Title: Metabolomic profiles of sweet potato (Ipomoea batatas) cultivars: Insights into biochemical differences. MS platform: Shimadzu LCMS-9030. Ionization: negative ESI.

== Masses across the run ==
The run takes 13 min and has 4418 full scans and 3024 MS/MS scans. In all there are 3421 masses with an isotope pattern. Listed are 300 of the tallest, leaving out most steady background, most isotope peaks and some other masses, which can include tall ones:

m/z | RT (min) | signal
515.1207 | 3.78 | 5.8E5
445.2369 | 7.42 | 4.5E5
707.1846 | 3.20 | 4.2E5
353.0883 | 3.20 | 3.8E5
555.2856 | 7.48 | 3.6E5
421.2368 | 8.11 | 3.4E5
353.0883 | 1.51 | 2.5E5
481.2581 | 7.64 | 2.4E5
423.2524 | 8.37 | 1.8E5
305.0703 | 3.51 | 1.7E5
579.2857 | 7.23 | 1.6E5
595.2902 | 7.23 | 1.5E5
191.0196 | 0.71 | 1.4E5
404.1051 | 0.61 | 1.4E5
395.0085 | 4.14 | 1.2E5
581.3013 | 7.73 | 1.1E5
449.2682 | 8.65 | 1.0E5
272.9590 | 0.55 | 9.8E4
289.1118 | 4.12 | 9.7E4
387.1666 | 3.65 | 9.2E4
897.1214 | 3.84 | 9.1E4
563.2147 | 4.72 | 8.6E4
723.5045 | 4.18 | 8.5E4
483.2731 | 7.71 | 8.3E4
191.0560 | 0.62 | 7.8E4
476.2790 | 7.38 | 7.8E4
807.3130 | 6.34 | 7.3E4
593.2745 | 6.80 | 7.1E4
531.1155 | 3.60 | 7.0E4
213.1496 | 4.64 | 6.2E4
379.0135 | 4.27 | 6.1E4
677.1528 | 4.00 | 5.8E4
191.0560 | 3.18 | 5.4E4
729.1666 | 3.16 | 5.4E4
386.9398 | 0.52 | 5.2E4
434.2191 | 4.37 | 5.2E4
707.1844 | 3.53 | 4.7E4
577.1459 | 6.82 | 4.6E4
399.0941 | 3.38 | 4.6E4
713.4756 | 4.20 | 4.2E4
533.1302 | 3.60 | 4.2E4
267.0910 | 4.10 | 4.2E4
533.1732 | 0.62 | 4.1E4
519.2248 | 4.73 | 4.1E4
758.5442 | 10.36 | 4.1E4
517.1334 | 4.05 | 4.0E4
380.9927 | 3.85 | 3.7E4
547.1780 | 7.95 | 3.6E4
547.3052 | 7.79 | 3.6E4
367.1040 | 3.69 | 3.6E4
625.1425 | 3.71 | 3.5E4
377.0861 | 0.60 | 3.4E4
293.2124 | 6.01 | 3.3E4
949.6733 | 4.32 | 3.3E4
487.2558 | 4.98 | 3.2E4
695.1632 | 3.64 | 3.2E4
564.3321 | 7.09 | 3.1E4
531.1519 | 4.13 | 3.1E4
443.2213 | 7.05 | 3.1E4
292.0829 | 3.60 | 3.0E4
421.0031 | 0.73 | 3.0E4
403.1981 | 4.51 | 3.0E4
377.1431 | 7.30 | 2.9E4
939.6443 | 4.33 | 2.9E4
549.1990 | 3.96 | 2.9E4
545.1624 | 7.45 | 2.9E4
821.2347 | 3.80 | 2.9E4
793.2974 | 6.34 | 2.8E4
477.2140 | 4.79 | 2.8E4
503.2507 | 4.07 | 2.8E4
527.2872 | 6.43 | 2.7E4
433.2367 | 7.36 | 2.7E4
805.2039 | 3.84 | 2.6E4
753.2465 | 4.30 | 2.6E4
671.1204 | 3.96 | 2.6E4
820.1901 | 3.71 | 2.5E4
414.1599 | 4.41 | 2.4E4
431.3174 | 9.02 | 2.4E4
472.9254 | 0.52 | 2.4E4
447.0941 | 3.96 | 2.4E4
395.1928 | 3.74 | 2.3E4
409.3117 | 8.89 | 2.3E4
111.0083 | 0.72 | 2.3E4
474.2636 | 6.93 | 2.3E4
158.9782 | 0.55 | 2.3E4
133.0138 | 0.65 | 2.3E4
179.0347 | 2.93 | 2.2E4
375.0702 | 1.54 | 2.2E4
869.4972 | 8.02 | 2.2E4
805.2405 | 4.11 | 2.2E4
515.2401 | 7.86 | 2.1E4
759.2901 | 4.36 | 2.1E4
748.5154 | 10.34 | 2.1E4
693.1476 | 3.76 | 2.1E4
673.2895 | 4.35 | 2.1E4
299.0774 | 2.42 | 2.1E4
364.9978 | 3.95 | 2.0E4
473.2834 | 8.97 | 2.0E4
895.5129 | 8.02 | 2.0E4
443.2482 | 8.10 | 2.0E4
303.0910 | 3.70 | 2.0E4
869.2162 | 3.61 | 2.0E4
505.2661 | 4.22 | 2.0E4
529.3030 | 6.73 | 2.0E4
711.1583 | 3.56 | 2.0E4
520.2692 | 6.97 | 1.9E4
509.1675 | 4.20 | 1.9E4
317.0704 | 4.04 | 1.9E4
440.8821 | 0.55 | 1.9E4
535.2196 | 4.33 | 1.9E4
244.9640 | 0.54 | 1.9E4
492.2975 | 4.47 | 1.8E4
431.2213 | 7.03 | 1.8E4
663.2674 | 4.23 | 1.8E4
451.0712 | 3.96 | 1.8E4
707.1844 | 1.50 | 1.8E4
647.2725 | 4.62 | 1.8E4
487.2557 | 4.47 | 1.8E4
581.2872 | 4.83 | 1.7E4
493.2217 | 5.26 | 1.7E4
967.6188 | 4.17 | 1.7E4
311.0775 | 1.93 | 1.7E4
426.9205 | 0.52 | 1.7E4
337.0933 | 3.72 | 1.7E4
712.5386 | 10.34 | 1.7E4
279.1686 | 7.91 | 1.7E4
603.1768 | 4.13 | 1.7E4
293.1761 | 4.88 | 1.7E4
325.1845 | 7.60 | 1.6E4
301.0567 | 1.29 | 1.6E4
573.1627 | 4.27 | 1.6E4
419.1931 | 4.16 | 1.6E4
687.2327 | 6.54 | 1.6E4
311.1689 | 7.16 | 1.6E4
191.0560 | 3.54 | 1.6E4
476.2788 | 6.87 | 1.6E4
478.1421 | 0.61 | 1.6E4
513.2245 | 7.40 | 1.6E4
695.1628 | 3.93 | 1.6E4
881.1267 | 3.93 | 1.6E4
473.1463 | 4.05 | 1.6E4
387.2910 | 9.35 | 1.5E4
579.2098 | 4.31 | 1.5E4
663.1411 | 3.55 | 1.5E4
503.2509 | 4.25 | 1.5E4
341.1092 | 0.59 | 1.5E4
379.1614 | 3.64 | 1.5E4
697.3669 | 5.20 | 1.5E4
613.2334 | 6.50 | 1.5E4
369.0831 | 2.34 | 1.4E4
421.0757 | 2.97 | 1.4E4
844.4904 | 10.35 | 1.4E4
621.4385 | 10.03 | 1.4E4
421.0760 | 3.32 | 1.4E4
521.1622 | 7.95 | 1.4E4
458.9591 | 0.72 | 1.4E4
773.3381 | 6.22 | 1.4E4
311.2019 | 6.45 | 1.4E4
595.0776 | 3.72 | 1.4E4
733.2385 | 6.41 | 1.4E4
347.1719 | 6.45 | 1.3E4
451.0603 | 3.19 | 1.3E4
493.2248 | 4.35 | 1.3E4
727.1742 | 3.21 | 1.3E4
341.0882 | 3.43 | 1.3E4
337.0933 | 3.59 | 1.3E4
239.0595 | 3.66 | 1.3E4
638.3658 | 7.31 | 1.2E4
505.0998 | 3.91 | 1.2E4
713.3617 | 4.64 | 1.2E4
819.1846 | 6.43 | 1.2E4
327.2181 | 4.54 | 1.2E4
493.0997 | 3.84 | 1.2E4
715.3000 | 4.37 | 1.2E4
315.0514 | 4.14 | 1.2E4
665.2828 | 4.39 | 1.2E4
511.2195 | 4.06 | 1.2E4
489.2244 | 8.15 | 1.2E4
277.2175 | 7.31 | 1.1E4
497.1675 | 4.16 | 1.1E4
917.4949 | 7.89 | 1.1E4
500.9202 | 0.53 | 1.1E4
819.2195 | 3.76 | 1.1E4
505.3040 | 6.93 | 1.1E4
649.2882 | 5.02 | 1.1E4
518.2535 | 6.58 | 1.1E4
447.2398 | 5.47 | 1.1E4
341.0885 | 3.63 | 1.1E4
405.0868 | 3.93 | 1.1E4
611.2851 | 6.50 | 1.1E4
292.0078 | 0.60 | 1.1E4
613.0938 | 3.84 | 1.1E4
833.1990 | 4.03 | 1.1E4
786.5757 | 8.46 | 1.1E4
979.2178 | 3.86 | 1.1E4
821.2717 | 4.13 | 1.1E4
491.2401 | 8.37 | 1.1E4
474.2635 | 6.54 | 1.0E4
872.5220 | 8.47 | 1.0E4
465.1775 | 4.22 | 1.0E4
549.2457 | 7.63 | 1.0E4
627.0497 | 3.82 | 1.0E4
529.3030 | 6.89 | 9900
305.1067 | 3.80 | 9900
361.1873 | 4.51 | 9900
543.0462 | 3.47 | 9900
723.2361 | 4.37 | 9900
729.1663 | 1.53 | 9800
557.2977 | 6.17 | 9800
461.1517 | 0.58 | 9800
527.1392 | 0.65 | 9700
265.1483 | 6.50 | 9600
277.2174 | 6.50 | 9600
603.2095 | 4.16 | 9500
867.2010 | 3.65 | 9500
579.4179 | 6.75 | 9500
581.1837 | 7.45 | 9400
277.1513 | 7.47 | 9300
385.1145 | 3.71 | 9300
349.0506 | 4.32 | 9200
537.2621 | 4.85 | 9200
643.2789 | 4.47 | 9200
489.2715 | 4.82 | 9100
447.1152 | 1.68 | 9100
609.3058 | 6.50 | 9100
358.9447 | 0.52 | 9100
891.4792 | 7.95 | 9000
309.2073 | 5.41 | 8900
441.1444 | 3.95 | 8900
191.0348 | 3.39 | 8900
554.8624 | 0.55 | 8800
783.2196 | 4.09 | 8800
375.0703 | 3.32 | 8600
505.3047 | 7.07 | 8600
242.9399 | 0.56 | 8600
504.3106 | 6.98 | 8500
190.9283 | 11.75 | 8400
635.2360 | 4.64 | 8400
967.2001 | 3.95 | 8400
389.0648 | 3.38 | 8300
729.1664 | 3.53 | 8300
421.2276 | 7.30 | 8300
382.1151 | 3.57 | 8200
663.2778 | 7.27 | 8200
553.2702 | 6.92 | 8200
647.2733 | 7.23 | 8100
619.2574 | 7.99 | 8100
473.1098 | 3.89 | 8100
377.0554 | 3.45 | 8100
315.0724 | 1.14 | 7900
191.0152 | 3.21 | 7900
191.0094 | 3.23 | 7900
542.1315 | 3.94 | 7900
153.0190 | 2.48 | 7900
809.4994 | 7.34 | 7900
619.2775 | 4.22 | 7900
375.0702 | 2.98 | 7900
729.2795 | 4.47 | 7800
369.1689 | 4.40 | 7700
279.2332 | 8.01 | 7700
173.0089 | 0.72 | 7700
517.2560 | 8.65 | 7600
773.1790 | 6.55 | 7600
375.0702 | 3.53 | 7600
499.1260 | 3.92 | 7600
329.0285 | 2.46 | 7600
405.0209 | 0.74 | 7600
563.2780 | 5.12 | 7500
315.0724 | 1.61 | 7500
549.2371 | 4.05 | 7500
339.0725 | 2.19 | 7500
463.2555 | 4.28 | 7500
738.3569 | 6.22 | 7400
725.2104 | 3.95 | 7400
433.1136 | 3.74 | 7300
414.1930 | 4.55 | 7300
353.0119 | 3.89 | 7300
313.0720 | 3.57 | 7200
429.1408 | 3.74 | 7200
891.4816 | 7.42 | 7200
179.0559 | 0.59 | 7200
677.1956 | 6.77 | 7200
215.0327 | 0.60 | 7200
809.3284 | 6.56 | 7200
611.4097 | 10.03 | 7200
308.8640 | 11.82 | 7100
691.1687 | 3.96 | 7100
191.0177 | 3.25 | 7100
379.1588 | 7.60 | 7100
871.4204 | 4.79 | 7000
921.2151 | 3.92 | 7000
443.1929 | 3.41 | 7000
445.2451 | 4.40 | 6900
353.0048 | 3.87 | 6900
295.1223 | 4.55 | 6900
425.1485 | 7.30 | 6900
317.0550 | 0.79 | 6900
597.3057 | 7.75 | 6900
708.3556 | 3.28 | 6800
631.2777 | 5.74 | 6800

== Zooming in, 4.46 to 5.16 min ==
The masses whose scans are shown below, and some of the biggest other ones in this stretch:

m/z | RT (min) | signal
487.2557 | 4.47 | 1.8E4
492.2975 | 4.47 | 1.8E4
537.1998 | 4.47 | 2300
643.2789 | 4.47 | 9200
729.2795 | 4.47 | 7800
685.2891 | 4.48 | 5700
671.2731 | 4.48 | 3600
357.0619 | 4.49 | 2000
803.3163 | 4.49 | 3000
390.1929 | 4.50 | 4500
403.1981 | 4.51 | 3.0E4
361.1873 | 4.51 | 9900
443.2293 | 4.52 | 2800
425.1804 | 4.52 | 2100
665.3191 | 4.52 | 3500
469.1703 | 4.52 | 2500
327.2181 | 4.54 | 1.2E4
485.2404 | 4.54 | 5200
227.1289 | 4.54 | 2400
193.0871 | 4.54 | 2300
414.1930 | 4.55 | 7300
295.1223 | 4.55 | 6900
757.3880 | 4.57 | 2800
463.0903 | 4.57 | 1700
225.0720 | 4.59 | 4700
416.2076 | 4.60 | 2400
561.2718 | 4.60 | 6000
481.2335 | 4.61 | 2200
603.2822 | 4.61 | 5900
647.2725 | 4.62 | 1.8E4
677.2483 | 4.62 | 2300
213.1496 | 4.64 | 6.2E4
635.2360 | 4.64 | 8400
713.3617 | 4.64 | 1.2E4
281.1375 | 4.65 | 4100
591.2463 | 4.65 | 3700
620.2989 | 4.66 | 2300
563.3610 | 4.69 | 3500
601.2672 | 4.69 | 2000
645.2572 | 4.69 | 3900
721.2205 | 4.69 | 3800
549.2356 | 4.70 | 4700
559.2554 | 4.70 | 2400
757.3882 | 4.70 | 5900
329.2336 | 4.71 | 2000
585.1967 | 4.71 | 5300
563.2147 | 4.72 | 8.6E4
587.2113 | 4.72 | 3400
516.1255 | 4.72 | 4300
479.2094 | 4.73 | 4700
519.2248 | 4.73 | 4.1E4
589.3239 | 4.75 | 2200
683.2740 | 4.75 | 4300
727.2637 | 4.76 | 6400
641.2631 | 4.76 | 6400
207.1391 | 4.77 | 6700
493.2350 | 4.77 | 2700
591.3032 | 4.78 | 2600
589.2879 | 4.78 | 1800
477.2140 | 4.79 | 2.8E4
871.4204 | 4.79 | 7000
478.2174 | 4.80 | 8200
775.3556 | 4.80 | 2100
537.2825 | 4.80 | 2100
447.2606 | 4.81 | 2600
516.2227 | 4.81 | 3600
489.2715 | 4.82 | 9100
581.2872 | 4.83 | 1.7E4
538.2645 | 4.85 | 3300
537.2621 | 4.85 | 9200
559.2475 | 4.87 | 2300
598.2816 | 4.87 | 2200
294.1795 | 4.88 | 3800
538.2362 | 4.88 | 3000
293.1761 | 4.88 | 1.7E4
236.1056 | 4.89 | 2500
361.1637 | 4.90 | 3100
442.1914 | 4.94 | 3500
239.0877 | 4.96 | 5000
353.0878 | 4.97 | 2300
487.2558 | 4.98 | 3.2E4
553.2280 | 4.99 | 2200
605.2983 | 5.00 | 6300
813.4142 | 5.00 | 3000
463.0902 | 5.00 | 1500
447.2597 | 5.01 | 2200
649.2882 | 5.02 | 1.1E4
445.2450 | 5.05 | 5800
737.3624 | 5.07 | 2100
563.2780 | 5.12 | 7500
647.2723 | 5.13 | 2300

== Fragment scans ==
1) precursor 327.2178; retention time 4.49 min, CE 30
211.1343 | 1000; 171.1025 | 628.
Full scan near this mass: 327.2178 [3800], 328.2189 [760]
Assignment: Probably FA 18:2;O3, C18H32O5, as [M-H]-.
Peaks:
  211.1343 = C12H19O3-
  171.1025 = C9H15O3-

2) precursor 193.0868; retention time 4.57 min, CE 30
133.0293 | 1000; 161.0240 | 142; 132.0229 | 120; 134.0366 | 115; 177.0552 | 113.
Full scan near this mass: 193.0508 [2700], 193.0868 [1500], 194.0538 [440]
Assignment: C11H13O3-; most likely C11H14O3 as [M-H]-. No structure assigned. The spectrum may be mixed.
Peaks:
  177.0552 = C10H9O3- (CH4 lost)
  134.0366 = C8H6O2-•
  133.0293 = C8H5O2- (C3H8O lost)

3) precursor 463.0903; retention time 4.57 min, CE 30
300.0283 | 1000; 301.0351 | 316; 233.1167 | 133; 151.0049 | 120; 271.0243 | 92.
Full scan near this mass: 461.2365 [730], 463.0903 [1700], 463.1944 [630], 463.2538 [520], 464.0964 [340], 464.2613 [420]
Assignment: Likely Hyperoside, O=c1c(OC2OC(CO)C(O)C(O)C2O)c(-c2ccc(O)c(O)c2)oc2cc(O)cc(O)c12 or a close isomer (C21H20O12, [M-H]-).
Chance of each structure for C21H20O12 [M-H]-:
  Hyperoside, O=c1c(OC2OC(CO)C(O)C(O)C2O)c(-c2ccc(O)c(O)c2)oc2cc(O)cc(O)c12: 0.28
  Isoquercitroside, O=c1c(OC2OC(C(O)CO)C(O)C2O)c(-c2ccc(O)c(O)c2)oc2cc(O)cc(O)c12: 0.09
  something else: 0.63
Peaks:
  301.0351 = C15H9O7-
  300.0283 = C15H8O7-•

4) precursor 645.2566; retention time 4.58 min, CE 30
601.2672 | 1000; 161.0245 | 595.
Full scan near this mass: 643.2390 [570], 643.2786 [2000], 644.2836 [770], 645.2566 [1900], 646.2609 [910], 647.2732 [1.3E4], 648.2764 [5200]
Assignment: Best ion formula, uncertain: C33H41O13-.
Peaks:
  601.2672 = C32H41O11- (CO2 lost)
  161.0245 = C9H5O3-

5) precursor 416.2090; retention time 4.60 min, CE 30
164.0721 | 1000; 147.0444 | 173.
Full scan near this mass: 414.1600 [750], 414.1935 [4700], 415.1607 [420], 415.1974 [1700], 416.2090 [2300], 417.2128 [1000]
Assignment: Composition C23H30NO6-; not identified further.
Peaks:
  164.0721 = C9H10NO2-
  147.0444 = C9H7O2-

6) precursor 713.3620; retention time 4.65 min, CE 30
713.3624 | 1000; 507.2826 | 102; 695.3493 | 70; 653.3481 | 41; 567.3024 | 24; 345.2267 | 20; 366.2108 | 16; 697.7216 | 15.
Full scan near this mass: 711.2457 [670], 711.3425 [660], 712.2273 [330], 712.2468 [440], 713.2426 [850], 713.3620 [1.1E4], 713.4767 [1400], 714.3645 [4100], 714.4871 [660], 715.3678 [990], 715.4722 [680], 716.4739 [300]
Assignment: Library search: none. Ranked ion formulas (unconfirmed): C42H50FN2O7-, score 0.62; C43H54O7P-, score 0.36. If right, neutral C42H51FN2O7, [M-H]-. Under C42H50FN2O7-: fragment formulas: 695.3493 C42H48FN2O6-, 653.3481 C41H49O7-, 507.2826 C34H36FN2O-, 345.2267 C18H33O6-. Precursor loses H2O to 695.3493, C6H10O4 to 567.3024.

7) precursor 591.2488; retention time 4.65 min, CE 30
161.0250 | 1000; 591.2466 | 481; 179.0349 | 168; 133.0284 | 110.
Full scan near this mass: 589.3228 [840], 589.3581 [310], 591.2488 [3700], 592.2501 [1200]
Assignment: C30H39O12-; most likely C30H40O12 as [M-H]-. No structure assigned.
Peaks:
  591.2466 = precursor
  179.0349 = C9H7O4-
  161.0250 = C9H5O3-
  133.0284 = C8H5O2-

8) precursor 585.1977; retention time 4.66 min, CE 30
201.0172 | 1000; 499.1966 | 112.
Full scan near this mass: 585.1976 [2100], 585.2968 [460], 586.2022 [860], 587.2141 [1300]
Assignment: C28H34NaO12-; most likely C28H36O12 as [M+Na-2H]-. No structure assigned. Another ion of the same compound would help confirm this.
Peaks:
  499.1966 = C27H31O9- (CH3NaO3 lost)
  201.0172 = C9H6NaO4-

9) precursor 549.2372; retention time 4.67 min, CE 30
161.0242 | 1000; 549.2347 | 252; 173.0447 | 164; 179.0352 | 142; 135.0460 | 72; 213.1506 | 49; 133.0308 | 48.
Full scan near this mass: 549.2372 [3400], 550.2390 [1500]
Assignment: Best ion formula, uncertain: C28H37O11-.
Peaks:
  549.2347 = precursor
  179.0352 = C9H7O4-
  173.0447 = C7H9O5-
  161.0242 = C9H5O3-

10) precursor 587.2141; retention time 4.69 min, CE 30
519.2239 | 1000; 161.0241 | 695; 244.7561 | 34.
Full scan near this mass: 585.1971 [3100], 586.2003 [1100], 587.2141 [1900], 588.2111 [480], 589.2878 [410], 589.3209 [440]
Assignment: Best ion formula, uncertain: C30H35O12-.
Peaks:
  161.0241 = C9H5O3-

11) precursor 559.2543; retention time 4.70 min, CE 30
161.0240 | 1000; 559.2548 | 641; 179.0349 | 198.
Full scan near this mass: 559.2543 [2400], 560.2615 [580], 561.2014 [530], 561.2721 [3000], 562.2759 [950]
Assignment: Best ion formula, uncertain: C30H39O10-.
Peaks:
  559.2548 = precursor
  179.0349 = C9H7O4-
  161.0240 = C9H5O3-

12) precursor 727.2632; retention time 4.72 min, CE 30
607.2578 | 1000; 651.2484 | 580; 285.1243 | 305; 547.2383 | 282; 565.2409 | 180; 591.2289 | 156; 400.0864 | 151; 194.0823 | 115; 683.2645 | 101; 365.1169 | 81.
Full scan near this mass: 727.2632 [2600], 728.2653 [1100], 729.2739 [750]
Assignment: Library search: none. Ranked ion formulas (unconfirmed): C38H39N4O11-, score 0.13.

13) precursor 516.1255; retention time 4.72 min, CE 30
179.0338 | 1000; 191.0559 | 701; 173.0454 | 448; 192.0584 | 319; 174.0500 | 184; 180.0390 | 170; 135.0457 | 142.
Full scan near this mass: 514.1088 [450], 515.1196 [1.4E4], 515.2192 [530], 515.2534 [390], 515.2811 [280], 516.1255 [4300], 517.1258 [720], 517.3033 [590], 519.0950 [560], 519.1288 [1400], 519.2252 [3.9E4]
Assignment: [M-H]- of C25H24O12, probably 3,4-di-O-caffeoylquinic acid, O=C(C=Cc1ccc(O)c(O)c1)OC1CC(O)(C(=O)O)CC(O)C1OC(=O)C=Cc1ccc(O)c(O)c1. What was isolated is the M+1 isotope of that ion.

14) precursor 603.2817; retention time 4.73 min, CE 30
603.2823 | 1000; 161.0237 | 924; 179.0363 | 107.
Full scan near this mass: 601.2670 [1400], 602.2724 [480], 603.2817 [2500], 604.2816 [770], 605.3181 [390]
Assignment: Best ion formula, uncertain: C32H43O11-.
Peaks:
  603.2823 = precursor
  161.0237 = C9H5O3-

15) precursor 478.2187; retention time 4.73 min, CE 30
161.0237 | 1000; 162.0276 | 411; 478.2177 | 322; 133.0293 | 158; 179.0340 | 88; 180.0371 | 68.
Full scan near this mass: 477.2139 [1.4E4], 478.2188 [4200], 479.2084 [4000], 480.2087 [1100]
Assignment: C25H33O9-; most likely C25H34O9 as [M-H]-. No structure assigned. What was isolated is the M+1 isotope of that ion.

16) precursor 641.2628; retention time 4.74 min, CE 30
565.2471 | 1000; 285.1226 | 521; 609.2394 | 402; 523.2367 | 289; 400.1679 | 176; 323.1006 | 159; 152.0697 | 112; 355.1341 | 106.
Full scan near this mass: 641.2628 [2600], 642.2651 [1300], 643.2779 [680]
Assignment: C35H37N4O8-; most likely C35H38N4O8 as [M-H]-. No structure assigned.

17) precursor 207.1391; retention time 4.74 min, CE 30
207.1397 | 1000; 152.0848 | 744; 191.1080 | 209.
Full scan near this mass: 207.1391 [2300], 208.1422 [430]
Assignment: Best ion formula, uncertain: C13H19O2-.
Chance of each structure for C13H20O2 [M-H]-:
  CC(C)=CCC1=C(O)CC(C)(C)CC1=O (in silico): 0.04
  2,2,7,7-tetramethyl-3,4,6,8-tetrahydrochromen-5-one, CC1(C)CC(=O)C2=C(C1)OC(C)(C)CC2: 0.03
  5,5-dimethyl-4-(3-methylbut-2-enyl)cyclohexane-1,3-dione, CC(C)=CCC1C(=O)CC(=O)CC1(C)C: 0.03
  something else: 0.90
Peaks:
  207.1397 = precursor
  191.1080 = C12H15O2- (CH4 lost)
  152.0848 = C9H12O2-•

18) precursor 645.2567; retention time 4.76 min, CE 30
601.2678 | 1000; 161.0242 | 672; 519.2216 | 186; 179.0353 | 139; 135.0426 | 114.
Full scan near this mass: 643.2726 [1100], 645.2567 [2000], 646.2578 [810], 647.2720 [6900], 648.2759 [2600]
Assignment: Best ion formula, uncertain: C33H41O13-.

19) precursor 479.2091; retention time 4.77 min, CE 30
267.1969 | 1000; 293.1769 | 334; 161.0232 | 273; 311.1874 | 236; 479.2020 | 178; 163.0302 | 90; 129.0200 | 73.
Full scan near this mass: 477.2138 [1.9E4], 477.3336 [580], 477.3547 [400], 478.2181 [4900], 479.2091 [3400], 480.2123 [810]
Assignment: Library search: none. Formula: undetermined.

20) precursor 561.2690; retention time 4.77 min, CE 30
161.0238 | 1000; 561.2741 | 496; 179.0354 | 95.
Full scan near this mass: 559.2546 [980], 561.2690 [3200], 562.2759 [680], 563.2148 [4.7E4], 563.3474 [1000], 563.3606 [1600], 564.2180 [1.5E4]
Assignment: C30H41O10-; most likely C30H42O10 as [M-H]-. No structure assigned.
Peaks:
  561.2741 = precursor
  179.0354 = C9H7O4-
  161.0238 = C9H5O3-

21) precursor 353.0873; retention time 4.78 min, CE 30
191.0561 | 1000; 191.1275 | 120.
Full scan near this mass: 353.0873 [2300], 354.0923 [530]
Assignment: [M-H]- of C16H18O9; a weak lead is Chlorogenic Acid, O=C(C=Cc1ccc(O)c(O)c1)OC1CC(O)(C(=O)O)CC(O)C1O or something close to it. A better scan would help confirm this.
Chance of each structure for C16H18O9 [M-H]-:
  Chlorogenic Acid, O=C(C=Cc1ccc(O)c(O)c1)OC1CC(O)(C(=O)O)CC(O)C1O: 0.17
  something else: 0.83
Peaks:
  191.0561 = C7H11O6-

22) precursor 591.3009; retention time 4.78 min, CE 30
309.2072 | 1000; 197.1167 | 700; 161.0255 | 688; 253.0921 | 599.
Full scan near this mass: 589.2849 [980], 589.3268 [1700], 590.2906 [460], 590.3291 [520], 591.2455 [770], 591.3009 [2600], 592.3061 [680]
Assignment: Best ion formula, uncertain: C28H47O13-. A better scan would help confirm this.
Peaks:
  309.2072 = C18H29O4-
  253.0921 = C9H17O8-

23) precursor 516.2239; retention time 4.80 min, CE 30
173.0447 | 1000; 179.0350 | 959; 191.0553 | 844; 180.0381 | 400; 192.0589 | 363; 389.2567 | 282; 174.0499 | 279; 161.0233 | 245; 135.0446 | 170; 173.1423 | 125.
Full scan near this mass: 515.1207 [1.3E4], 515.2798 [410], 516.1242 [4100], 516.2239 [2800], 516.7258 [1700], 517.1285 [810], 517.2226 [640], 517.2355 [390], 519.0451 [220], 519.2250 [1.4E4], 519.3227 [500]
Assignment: Reads as multiply charged ion. Another ion of the same compound would help confirm this. The spectrum may be mixed.

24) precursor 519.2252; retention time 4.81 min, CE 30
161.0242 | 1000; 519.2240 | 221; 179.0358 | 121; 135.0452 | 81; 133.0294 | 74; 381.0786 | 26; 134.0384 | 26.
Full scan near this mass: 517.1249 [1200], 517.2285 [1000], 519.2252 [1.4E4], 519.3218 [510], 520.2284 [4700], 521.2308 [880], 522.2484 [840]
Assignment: Best ion formula, uncertain: C27H35O10-.
Peaks:
  519.2240 = precursor
  179.0358 = C9H7O4-
  161.0242 = C9H5O3-
  135.0452 = C8H7O2-
  133.0294 = C8H5O2-

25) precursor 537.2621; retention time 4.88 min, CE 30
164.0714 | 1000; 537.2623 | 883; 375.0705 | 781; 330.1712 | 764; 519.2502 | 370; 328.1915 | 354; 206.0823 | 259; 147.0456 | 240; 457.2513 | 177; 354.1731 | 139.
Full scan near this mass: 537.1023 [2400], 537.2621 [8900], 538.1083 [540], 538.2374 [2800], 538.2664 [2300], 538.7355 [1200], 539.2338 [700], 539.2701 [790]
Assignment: C30H37N2O7-; most likely C30H38N2O7 as [M-H]-. No structure assigned.
Peaks:
  537.2623 = precursor
  519.2502 = C30H35N2O6- (H2O lost)
  354.1731 = C24H22N2O-•
  330.1712 = C19H24NO4-
  328.1915 = C20H26NO3-
  206.0823 = C11H12NO3-
  164.0714 = C9H10NO2-
  147.0456 = C9H7O2-

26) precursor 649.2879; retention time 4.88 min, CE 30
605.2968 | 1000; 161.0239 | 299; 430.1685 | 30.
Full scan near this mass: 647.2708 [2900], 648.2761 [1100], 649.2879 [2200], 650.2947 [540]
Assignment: Composition C33H45O13-; not identified further.
Peaks:
  605.2968 = C32H45O11- (CO2 lost)
  161.0239 = C9H5O3-

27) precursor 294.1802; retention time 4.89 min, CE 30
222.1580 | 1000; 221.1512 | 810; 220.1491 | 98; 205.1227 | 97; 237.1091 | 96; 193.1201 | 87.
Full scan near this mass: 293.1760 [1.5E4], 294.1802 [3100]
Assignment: Composition C17H25O4-; not identified further. What was isolated is the M+1 isotope of that ion.

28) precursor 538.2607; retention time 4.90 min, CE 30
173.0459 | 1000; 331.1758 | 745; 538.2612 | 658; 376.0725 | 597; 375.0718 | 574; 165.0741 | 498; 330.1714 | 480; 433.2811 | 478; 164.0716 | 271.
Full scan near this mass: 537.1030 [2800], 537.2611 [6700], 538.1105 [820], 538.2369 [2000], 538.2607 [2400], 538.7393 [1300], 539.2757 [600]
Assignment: Best ion formula, uncertain: C26H40N3O7S-. Another ion of the same compound would help confirm this. The spectrum may be mixed.
Peaks:
  538.2612 = precursor
  433.2811 = C25H39NO5-•
  331.1758 = C16H27O7-
  173.0459 = C7H9O5-
  165.0741 = C10H13S-
  164.0716 = C9H10NO2-

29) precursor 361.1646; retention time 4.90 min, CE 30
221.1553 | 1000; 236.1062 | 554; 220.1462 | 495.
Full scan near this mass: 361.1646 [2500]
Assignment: [M-H+HCOONa]- of C17H26O4; best candidate, uncertain: CC(C)(C)C1=CC(O)(CCC(=O)O)C=C(C(C)(C)C)C1=O. Another ion of the same compound would help confirm this.
Peaks:
  221.1553 = C14H21O2-
  220.1462 = C14H20O2-•

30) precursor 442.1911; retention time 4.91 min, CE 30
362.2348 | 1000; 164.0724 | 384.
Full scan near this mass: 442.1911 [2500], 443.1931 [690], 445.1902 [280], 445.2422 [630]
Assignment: C21H32NO7S-; most likely C21H33NO7S as [M-H]-. No structure assigned.
Chance of each structure for C21H33NO7S [M-H]-:
  O=C(CCCCCCCCCCCOS(=O)(=O)O)NC(Cc1ccccc1)C(=O)O (in silico): 0.21
  something else: 0.79
Peaks:
  362.2348 = C21H32NO4- (SO3 lost)
  164.0724 = C9H10NO2-

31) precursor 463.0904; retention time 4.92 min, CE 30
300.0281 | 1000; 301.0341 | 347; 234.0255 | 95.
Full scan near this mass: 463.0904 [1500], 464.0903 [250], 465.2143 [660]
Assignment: Likely Hyperoside, O=c1c(OC2OC(CO)C(O)C(O)C2O)c(-c2ccc(O)c(O)c2)oc2cc(O)cc(O)c12 or a close isomer (C21H20O12, [M-H]-). A better scan would help confirm this.
Chance of each structure for C21H20O12 [M-H]-:
  Hyperoside, O=c1c(OC2OC(CO)C(O)C(O)C2O)c(-c2ccc(O)c(O)c2)oc2cc(O)cc(O)c12: 0.29
  Isoquercitroside, O=c1c(OC2OC(C(O)CO)C(O)C2O)c(-c2ccc(O)c(O)c2)oc2cc(O)cc(O)c12: 0.08
  something else: 0.63
Peaks:
  300.0281 = C15H8O7-•

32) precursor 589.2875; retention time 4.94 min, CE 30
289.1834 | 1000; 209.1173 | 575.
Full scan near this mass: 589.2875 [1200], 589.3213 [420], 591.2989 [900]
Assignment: Best ion formula, uncertain: C28H45O13-. A better scan would help confirm this.

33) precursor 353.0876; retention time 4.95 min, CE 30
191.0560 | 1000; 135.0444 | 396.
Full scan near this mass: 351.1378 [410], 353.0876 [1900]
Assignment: [M-H]- of C16H18O9, probably Chlorogenic Acid, O=C(C=Cc1ccc(O)c(O)c1)OC1CC(O)(C(=O)O)CC(O)C1O. Likely class: Cinnamic acids and derivatives.
Chance of each structure for C16H18O9 [M-H]-:
  Chlorogenic Acid, O=C(C=Cc1ccc(O)c(O)c1)OC1CC(O)(C(=O)O)CC(O)C1O: 0.84
  Cryptochlorogenic acid, O=C(C=Cc1ccc(O)c(O)c1)OC1C(O)CC(O)(C(=O)O)CC1O: 0.04
  something else: 0.12
Peaks:
  191.0560 = C7H11O6- quinate
  135.0444 = C8H7O2- (piece *C=Cc1ccc(O)c(O)c1)

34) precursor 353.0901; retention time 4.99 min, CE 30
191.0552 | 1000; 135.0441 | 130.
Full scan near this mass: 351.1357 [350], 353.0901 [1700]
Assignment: Composition C16H17O9-; not identified further. Possibly formed in the source.
Peaks:
  191.0552 = C7H11O6-
  135.0441 = C8H7O2-

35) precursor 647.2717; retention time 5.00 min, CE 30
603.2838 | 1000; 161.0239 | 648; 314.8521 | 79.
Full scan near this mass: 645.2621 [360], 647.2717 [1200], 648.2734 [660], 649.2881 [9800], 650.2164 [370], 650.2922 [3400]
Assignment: Composition C33H43O13-; not identified further. A better scan would help confirm this.

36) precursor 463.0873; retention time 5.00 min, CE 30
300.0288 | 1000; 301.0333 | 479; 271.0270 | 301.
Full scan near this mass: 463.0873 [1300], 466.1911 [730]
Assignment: Best ion formula, uncertain: C21H19O12-. A better scan would help confirm this.

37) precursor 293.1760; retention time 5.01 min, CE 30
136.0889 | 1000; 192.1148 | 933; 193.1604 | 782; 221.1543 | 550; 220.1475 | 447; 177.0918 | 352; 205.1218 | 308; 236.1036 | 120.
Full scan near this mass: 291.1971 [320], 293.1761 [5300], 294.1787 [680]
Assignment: Comes out with scan 29, and together they fit one molecule, C17H26O4, as [M-H+HCOONa]- there and [M-H]- here. [M-H]- of C17H26O4; best candidate, uncertain: CC(C)(C)C1=CC(O)(CCC(=O)O)C=C(C(C)(C)C)C1=O.
Chance of each structure for C17H26O4 [M-H]-:
  CC(C)(C)C1=CC(O)(CCC(=O)O)C=C(C(C)(C)C)C1=O: 0.62
  2-(3,5-ditert-butyl-4-hydroxyphenoxy)propanoic acid, CC(Oc1cc(C(C)(C)C)c(O)c(C(C)(C)C)c1)C(=O)O: 0.07
  something else: 0.31
Peaks:
  221.1543 = C14H21O2- (C3H4O2 lost)
  220.1475 = C14H20O2-•
  193.1604 = C13H21O-
  192.1148 = C12H16O2-•
  177.0918 = C11H13O2-
  136.0889 = C9H12O-•

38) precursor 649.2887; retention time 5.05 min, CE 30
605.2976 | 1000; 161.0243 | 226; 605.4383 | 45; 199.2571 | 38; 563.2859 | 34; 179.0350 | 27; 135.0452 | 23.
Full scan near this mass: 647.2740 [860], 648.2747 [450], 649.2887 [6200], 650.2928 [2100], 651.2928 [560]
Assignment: C33H45O13-; most likely C33H46O13 as [M-H]-. No structure assigned.
Peaks:
  605.2976 = C32H45O11- (CO2 lost)
  161.0243 = C9H5O3-

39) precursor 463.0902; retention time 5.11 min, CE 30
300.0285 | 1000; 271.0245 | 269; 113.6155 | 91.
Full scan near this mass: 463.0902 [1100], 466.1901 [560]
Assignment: Likely Hyperoside, O=c1c(OC2OC(CO)C(O)C(O)C2O)c(-c2ccc(O)c(O)c2)oc2cc(O)cc(O)c12 or a close isomer (C21H20O12, [M-H]-).
Chance of each structure for C21H20O12 [M-H]-:
  Hyperoside, O=c1c(OC2OC(CO)C(O)C(O)C2O)c(-c2ccc(O)c(O)c2)oc2cc(O)cc(O)c12: 0.14
  Isoquercetrin, O=c1c(OCC2OC(O)C(O)C(O)C2O)c(-c2ccc(O)c(O)c2)oc2cc(O)cc(O)c12: 0.08
  O=c1c(OC2OC(CO)C(O)C(O)C2O)c(-c2ccc(O)cc2)oc2cc(O)c(O)c(O)c12: 0.07
  something else: 0.71
Peaks:
  300.0285 = C15H8O7-•

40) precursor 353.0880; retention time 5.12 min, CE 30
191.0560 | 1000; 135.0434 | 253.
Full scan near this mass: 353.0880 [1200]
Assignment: Composition C16H17O9-; not identified further. Likely class: Organooxygen compounds.
Peaks:
  191.0560 = C7H11O6-

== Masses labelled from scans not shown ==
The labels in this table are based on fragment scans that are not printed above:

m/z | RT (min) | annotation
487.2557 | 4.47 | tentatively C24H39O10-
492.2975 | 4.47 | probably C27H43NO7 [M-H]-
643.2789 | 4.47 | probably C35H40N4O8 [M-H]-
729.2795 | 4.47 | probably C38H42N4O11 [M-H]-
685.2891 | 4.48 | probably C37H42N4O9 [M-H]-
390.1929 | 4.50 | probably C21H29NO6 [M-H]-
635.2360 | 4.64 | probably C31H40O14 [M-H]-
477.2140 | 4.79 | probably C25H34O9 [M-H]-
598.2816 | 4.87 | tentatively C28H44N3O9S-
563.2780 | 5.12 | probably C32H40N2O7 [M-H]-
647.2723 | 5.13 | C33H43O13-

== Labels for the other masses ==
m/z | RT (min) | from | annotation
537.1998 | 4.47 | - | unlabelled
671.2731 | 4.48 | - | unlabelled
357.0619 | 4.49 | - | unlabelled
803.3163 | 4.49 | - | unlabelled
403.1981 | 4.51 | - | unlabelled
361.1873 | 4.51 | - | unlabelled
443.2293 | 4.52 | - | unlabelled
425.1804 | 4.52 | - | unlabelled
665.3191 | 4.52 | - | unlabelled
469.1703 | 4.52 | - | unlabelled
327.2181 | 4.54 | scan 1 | likely FA 18:2;O3, C18H32O5 [M-H]-
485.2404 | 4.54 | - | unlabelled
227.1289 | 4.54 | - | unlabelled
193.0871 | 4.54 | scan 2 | probably C11H14O3 [M-H]- (the spectrum may be mixed)
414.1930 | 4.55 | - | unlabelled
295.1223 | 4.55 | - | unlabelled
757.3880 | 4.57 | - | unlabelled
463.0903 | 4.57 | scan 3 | likely Hyperoside or an isomer, C21H20O12 [M-H]-
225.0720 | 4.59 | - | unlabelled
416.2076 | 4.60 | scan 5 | C23H30NO6-
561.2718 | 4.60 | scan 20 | probably C30H42O10 [M-H]-
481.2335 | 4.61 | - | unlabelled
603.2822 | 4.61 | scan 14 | tentatively C32H43O11-
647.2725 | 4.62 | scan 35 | probably C33H43O13-
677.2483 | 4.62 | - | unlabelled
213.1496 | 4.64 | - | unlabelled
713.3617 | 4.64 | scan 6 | unlabelled
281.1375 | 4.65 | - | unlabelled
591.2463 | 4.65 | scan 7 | probably C30H40O12 [M-H]-
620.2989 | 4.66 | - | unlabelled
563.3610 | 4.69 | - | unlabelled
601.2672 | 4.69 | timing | probably an in-source fragment of the molecule that gives 645.2572 (tentatively C33H41O13-)
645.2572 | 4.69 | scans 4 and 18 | tentatively C33H41O13-
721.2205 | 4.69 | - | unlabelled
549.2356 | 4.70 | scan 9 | tentatively C28H37O11-
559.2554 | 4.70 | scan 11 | tentatively C30H39O10-
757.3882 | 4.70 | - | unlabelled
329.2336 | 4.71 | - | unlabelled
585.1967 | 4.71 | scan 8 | probably C28H36O12 [M+Na-2H]-
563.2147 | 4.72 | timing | probably [M-H]- of the molecule that gives 585.1967 (C28H36O12)
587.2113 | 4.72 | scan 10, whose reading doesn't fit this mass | unlabelled
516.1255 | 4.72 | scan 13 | perhaps an isotope peak of C25H23O12-
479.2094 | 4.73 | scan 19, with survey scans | probably an isotope peak of 477.2140
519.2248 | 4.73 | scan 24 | tentatively C27H35O10-
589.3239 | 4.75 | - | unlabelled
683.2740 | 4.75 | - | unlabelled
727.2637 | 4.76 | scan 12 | unlabelled
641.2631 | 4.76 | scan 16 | probably C35H38N4O8 [M-H]-
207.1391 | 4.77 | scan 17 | tentatively C13H19O2-
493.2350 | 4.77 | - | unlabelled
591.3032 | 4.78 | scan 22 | tentatively C28H47O13-
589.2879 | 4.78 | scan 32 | tentatively C28H45O13-
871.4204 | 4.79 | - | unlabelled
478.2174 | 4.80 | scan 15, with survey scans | probably an isotope peak of 477.2140
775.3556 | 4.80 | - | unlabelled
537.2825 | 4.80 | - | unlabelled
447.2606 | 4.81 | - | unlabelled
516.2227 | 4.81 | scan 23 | probably a multiply charged ion
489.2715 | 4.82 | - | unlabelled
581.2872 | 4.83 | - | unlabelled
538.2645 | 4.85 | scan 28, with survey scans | probably an isotope peak of 537.2621, and not the ion that its scan alone suggests
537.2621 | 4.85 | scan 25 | probably C30H38N2O7 [M-H]-
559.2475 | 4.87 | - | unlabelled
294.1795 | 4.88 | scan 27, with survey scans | probably an isotope peak of 293.1761
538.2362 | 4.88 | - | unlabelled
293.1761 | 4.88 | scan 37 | tentatively CC(C)(C)C1=CC(O)(CCC(=O)O)C=C(C(C)(C)C)C1=O, C17H26O4 [M-H]-, usually a lab contaminant
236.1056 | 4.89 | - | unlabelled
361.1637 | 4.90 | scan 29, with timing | probably [M-H+HCOONa]- of the molecule that gives 293.1761 (tentatively CC(C)(C)C1=CC(O)(CCC(=O)O)C=C(C(C)(C)C)C1=O), usually a lab contaminant
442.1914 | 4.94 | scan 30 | probably C21H33NO7S [M-H]-
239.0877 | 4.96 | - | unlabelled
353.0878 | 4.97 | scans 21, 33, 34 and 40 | likely Chlorogenic Acid, C16H18O9 [M-H]-
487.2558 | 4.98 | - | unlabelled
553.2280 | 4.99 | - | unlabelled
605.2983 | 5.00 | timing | probably an in-source fragment of the molecule that gives 649.2882 (C33H46O13)
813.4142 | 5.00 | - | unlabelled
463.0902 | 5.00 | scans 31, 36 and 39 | likely Hyperoside or an isomer, C21H20O12 [M-H]-
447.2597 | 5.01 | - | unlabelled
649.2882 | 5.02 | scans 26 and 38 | probably C33H46O13 [M-H]-
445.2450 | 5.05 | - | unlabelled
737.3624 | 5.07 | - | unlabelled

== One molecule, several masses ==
- At 4.71 min, 2 masses probably come from one molecule, C28H36O12: 585.1967 [M+Na-2H]- and 563.2147 [M-H]-.
- At 4.88 min, 2 masses probably come from one molecule, tentatively CC(C)(C)C1=CC(O)(CCC(=O)O)C=C(C(C)(C)C)C1=O (C17H26O4), usually a lab contaminant: 293.1761 [M-H]- and 361.1637 [M-H+HCOONa]-.
- At 5.02 min, 2 masses probably come from one molecule, C33H46O13: 649.2882 [M-H]- and 605.2983 fragment.